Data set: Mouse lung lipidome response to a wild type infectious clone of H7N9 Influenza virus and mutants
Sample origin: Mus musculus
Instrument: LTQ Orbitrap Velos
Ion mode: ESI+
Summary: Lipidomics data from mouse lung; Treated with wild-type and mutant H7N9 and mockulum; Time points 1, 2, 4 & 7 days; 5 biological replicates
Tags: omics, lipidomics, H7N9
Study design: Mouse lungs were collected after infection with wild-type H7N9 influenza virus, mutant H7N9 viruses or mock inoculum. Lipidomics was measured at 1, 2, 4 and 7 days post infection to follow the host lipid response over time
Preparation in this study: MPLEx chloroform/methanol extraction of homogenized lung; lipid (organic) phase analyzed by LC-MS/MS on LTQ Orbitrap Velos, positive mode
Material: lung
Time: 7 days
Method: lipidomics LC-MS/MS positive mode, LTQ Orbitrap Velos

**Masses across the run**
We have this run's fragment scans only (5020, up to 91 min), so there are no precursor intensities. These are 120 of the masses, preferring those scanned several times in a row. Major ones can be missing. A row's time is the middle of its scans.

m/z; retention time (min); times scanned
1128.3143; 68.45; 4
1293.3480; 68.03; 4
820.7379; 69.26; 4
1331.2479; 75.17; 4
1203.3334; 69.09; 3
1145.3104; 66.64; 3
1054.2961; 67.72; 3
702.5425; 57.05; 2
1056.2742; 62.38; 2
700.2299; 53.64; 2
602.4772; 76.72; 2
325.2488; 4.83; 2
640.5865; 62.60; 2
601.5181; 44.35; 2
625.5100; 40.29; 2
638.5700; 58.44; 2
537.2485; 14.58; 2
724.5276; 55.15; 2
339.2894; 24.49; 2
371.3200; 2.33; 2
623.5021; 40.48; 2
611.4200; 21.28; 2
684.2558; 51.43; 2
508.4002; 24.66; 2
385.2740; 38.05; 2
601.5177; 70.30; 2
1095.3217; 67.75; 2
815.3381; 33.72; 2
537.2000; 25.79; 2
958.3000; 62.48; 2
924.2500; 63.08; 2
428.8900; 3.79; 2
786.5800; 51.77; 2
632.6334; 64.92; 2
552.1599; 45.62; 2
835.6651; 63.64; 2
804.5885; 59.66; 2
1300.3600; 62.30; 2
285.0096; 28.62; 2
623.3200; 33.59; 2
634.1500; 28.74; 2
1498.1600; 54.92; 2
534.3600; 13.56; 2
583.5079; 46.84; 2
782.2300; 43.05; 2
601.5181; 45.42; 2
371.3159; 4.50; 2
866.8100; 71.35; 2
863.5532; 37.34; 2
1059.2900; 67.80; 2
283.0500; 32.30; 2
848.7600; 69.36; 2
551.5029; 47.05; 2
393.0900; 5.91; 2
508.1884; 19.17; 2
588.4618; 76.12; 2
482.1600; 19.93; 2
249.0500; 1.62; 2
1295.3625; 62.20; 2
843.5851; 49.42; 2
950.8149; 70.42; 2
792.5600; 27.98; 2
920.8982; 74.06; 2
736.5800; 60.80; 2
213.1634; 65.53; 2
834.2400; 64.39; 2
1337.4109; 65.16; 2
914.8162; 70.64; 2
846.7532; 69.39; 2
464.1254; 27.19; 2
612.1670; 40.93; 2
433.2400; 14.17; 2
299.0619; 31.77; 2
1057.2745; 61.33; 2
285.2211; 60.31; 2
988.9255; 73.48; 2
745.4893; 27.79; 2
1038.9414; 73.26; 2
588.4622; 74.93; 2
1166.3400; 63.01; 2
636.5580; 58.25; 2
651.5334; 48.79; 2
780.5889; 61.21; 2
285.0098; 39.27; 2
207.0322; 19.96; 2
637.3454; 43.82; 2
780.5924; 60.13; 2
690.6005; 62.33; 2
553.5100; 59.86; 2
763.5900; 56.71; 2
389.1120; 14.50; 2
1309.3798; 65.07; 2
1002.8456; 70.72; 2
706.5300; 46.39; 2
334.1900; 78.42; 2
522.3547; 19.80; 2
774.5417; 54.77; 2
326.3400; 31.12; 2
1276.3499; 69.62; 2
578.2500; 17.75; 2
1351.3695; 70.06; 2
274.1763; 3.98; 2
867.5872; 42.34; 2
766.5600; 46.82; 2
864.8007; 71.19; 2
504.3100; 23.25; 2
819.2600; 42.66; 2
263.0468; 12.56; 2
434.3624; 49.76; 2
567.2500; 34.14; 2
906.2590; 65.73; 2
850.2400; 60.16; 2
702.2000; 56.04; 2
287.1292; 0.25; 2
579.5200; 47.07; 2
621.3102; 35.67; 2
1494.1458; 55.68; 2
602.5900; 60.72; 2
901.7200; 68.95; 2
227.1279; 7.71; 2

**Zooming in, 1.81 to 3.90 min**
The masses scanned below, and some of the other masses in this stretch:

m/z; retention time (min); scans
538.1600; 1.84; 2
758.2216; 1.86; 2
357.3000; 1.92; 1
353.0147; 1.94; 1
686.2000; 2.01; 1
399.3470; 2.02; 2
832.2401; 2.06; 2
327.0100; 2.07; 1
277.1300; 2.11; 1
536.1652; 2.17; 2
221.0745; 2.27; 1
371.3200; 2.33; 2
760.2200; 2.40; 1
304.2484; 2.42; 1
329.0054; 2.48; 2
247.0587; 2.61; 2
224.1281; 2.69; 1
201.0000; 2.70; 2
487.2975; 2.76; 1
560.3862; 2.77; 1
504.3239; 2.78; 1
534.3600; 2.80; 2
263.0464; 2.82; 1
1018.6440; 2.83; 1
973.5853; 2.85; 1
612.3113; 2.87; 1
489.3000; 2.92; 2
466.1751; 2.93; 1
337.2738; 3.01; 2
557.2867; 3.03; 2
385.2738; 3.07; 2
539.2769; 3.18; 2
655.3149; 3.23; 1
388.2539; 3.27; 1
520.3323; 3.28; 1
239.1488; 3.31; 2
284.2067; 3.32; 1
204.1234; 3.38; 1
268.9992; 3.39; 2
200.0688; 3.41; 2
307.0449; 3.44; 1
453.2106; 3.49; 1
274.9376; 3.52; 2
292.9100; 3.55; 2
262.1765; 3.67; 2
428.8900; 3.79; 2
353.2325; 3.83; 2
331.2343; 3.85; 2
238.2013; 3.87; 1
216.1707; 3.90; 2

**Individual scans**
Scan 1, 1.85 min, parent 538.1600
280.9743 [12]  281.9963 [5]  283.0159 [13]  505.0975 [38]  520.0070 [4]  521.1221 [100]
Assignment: Ion formula probably C29H29ClNO7+.

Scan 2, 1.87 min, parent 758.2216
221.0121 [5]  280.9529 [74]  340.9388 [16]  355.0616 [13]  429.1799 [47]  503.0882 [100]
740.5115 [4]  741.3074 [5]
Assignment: Likely siloxane background ion. A better scan would help confirm this. (p = 0.93)

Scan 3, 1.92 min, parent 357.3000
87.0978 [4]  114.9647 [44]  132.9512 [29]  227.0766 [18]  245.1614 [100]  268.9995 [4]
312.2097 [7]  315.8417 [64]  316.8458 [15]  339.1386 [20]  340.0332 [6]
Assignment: Ion formula probably C21H41O4+. A better scan would help confirm this. Much of the strong signal is not assigned to this ion.

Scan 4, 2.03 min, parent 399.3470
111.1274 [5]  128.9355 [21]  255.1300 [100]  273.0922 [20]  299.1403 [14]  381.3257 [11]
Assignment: Ion formula C24H47O4+; adduct and structure open. A better scan would help confirm this. Much of the strong signal is not assigned to this ion.

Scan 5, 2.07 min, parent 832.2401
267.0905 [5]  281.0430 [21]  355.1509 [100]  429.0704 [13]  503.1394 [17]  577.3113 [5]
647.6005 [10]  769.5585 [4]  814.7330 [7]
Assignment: Likely siloxane background ion. A better scan would help confirm this. (p = 0.93)

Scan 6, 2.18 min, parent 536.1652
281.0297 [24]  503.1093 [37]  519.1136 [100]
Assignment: Likely siloxane background ion. A better scan would help confirm this. (p = 0.93)

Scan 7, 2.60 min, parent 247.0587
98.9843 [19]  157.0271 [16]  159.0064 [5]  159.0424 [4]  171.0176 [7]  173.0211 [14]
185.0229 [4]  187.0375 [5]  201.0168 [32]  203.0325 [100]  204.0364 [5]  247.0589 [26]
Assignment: Ion formula probably C6H16O8P+. A better scan would help confirm this. (p = 0.56).
Possible structures for C6H15O8P [M+H]+ (probability):
  glycero-3-phospho-(1'-glycerol), O=P(O)(OCC(O)CO)OCC(O)CO 0.38
  none of these 0.62
Annotated peaks:
  98.9843 = H4O4P+
  157.0271 = C3H10O5P+ (C3H6O3 lost)
  159.0064 = C2H8O6P+ (C4H8O2 lost)
  159.0424 = C3H12O5P+ (C3H4O3 lost)
  173.0211 = C3H10O6P+ (C3H6O2 lost)
  187.0375 = C4H12O6P+ (C2H4O2 lost)
  201.0168 = C4H10O7P+ (C2H6O lost)
  203.0325 = C4H12O7P+ (C2H4O lost)
  247.0589 = C6H16O8P+ precursor

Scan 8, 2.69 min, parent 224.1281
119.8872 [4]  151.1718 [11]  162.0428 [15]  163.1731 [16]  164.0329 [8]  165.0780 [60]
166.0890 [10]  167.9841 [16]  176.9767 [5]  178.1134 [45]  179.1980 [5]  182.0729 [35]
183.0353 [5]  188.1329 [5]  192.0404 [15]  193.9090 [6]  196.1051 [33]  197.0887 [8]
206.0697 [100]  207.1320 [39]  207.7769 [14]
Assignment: Ion formula probably C12H18NO3+. Much of the strong signal is not assigned to this ion.

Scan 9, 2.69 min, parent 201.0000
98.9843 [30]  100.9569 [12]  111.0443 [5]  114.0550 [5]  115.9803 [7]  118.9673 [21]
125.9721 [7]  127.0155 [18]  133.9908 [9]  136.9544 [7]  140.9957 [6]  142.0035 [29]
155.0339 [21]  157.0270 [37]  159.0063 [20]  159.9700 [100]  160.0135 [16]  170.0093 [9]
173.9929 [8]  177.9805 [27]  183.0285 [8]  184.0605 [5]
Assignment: No formula scored well. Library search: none.

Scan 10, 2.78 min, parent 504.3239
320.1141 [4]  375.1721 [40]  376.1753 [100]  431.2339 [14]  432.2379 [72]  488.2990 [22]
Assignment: Ion formula probably C29H47NO4P+. This ion alone may not settle the call. Much of the strong signal is not assigned to this ion.

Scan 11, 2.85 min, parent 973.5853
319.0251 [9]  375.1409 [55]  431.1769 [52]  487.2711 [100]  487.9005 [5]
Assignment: Ion formula probably C58H87O8P2+. This ion alone may not settle the call.

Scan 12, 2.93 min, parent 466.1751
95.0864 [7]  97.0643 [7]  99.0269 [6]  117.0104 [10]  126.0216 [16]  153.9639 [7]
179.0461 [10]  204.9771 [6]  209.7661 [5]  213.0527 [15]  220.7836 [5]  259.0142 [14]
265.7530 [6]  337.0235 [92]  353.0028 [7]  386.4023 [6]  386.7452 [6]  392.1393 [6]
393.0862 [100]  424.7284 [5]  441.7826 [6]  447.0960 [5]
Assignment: Small ions: 95.0864 C7H11+. No formula scored well. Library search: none.

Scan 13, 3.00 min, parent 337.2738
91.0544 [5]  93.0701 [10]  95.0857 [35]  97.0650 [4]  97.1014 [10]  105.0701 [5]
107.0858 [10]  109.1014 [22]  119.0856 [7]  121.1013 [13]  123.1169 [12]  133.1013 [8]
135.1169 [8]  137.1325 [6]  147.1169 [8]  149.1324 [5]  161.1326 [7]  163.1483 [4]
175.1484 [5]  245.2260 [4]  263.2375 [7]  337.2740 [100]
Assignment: Probably MG 18:2, C21H38O4, as [M+H-H2O]+. (p = 0.72).
Annotated peaks:
  91.0544 = C7H7+
  93.0701 = C7H9+
  95.0857 = C7H11+
  97.0650 = C6H9O+
  97.1014 = C7H13+
  105.0701 = C8H9+
  107.0858 = C8H11+
  109.1014 = C8H13+
  119.0856 = C9H11+
  121.1013 = C9H13+
  123.1169 = C9H15+
  133.1013 = C10H13+
  135.1169 = C10H15+
  137.1325 = C10H17+
  147.1169 = C11H15+
  149.1324 = C11H17+
  161.1326 = C12H17+
  163.1483 = C12H19+
  175.1484 = C13H19+
  245.2260 = C18H29+ (C3H8O3 lost)
  263.2375 = C18H31O+ (C3H6O2 lost)
  337.2740 = C21H37O3+ precursor

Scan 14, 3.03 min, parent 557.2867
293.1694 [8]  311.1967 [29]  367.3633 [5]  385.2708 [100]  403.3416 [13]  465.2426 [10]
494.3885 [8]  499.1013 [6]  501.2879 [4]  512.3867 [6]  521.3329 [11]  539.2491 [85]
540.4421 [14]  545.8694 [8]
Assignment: Ion formula probably C28H46O9P+.

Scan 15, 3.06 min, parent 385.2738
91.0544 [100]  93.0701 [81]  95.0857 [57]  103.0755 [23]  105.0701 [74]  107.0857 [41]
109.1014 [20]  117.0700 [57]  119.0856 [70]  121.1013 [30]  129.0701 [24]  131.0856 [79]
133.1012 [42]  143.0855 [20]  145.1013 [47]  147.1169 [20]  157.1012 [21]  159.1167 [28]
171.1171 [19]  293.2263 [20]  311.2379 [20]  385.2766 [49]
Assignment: Ion formula C25H37O3+; adduct and structure open. (p = 1.00).
Annotated peaks:
  91.0544 = C7H7+
  93.0701 = C7H9+
  95.0857 = C7H11+
  103.0755 = C5H11O2+
  105.0701 = C8H9+
  107.0857 = C8H11+
  109.1014 = C8H13+
  117.0700 = C9H9+
  119.0856 = C9H11+
  121.1013 = C9H13+
  129.0701 = C10H9+
  131.0856 = C10H11+
  133.1012 = C10H13+
  143.0855 = C11H11+
  145.1013 = C11H13+
  147.1169 = C11H15+
  157.1012 = C12H13+
  159.1167 = C12H15+
  171.1171 = C13H15+
  293.2263 = C22H29+ (C3H8O3 lost)
  311.2379 = C22H31O+ (C3H6O2 lost)
  385.2766 = C25H37O3+ precursor

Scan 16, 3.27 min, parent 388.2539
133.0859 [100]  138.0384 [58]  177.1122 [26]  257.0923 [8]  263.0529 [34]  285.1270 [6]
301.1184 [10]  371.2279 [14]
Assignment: [M+NH4]+ of C16H34O9, probably Octaethylene glycol, OCCOCCOCCOCCOCCOCCOCCOCCO. (p = 0.74). Class: Organooxygen compounds.
Possible structures for C16H34O9 [M+NH4]+ (probability):
  Octaethylene glycol, OCCOCCOCCOCCOCCOCCOCCOCCO 0.74
  none of these 0.26
Annotated peaks:
  133.0859 = C6H13O3+
  177.1122 = C8H17O4+
  371.2279 = C16H35O9+ (NH3 lost)

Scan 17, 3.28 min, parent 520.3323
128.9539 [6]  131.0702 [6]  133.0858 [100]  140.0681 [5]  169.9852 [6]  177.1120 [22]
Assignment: [M+NH4]+ of C22H46O12, probably undecaethylene glycol, OCCOCCOCCOCCOCCOCCOCCOCCOCCOCCOCCO. (p = 0.85). Class: Organooxygen compounds.
Possible structures for C22H46O12 [M+NH4]+ (probability):
  undecaethylene glycol, OCCOCCOCCOCCOCCOCCOCCOCCOCCOCCOCCO 0.85
  none of these 0.15
Annotated peaks:
  131.0702 = C6H11O3+
  133.0858 = C6H13O3+
  177.1120 = C8H17O4+

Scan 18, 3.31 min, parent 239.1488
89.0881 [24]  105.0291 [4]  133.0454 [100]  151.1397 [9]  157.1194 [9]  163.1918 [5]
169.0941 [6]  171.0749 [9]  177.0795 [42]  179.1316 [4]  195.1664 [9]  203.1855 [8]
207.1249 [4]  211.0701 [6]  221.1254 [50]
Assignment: Ion formula C10H23O6+; adduct and structure open. A better scan would help confirm this. Much of the strong signal is not assigned to this ion.

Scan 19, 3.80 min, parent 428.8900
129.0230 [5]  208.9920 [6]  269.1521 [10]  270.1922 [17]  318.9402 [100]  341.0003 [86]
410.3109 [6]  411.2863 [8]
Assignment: Ion formula probably C9H16Cl6O4P+. A better scan would help confirm this. Much of the strong signal is not assigned to this ion.

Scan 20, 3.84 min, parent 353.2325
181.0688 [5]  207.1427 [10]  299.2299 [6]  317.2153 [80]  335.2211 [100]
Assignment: Likely formula C20H32O5 ([M+H]+, ion C20H33O5+). (p = 0.93).
Possible structures for C20H32O5 [M+H]+ (probability):
  Prostaglandin H2, CCCCCC(O)C=CC1C2CC(OO2)C1CC=CCCCC(=O)O 0.46
  15-keto-PGF2alpha (LMFA03010026), CCCCCC(=O)C=CC1C(O)CC(O)C1CC=CCCCC(=O)O 0.06
  none of these 0.48
Annotated peaks:
  335.2211 = C20H31O4+ (H2O lost)

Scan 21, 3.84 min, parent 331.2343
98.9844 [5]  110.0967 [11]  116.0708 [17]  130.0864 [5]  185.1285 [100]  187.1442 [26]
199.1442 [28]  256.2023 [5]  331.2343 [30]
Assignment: Small ions: 116.0708 C5H10NO2+, 110.0967 C7H12N+. Ranked ion formulas (unconfirmed): C15H31N4O4+, score 0.43. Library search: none.

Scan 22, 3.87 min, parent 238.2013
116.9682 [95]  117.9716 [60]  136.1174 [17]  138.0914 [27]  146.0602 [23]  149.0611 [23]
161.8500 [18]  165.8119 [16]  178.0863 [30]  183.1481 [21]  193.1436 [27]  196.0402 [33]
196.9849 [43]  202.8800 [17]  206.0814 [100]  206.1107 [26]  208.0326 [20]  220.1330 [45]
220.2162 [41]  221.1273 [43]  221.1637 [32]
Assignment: Losses from the precursor: C2H7N to 193.1436. No formula scored well. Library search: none.

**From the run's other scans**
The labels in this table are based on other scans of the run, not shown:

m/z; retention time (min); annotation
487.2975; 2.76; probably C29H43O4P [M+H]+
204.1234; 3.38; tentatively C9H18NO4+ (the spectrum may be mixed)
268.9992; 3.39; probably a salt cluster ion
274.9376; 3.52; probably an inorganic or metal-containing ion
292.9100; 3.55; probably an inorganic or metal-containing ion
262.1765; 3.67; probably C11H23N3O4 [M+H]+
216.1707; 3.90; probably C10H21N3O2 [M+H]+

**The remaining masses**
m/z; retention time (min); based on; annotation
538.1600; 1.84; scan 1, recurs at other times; tentatively C29H29ClNO7+ (perhaps background, or a peak's tail)
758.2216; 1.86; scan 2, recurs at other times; probably a siloxane background ion (perhaps background, or a peak's tail)
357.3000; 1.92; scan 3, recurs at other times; tentatively C21H41O4+ (the spectrum may be mixed) (perhaps background, or a peak's tail)
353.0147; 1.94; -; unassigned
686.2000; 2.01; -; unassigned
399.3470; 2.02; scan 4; probably C24H47O4+ (the spectrum may be mixed)
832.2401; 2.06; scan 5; probably a siloxane background ion
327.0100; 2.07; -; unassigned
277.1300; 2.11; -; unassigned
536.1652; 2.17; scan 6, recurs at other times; probably a siloxane background ion (perhaps background, or a peak's tail)
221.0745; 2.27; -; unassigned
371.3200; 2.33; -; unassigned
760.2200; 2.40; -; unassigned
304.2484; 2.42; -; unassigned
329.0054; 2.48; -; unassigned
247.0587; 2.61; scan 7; tentatively C6H16O8P+
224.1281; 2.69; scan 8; tentatively C12H18NO3+ (the spectrum may be mixed)
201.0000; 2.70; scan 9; unassigned
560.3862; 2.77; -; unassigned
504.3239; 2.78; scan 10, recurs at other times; tentatively C29H47NO4P+ (the spectrum may be mixed) (perhaps background, or a peak's tail)
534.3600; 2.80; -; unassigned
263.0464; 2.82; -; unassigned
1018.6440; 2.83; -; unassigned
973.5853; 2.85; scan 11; tentatively C58H87O8P2+
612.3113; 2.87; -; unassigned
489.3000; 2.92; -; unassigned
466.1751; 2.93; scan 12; unassigned
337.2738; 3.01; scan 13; likely MG 18:2, C21H38O4 [M+H-H2O]+
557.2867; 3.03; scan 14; tentatively C28H46O9P+
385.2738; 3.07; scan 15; C25H37O3+
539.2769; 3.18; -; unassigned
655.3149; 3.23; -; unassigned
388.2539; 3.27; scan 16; likely Octaethylene glycol, C16H34O9 [M+NH4]+, usually a lab contaminant
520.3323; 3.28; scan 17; likely undecaethylene glycol, C22H46O12 [M+NH4]+, usually a lab contaminant
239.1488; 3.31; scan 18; probably C10H23O6+ (the spectrum may be mixed)
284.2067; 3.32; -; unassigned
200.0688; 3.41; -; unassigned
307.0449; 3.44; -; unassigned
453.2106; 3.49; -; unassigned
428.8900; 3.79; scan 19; tentatively C9H16Cl6O4P+ (the spectrum may be mixed)
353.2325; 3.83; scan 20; probably C20H32O5 [M+H]+
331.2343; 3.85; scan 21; unassigned
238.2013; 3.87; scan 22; unassigned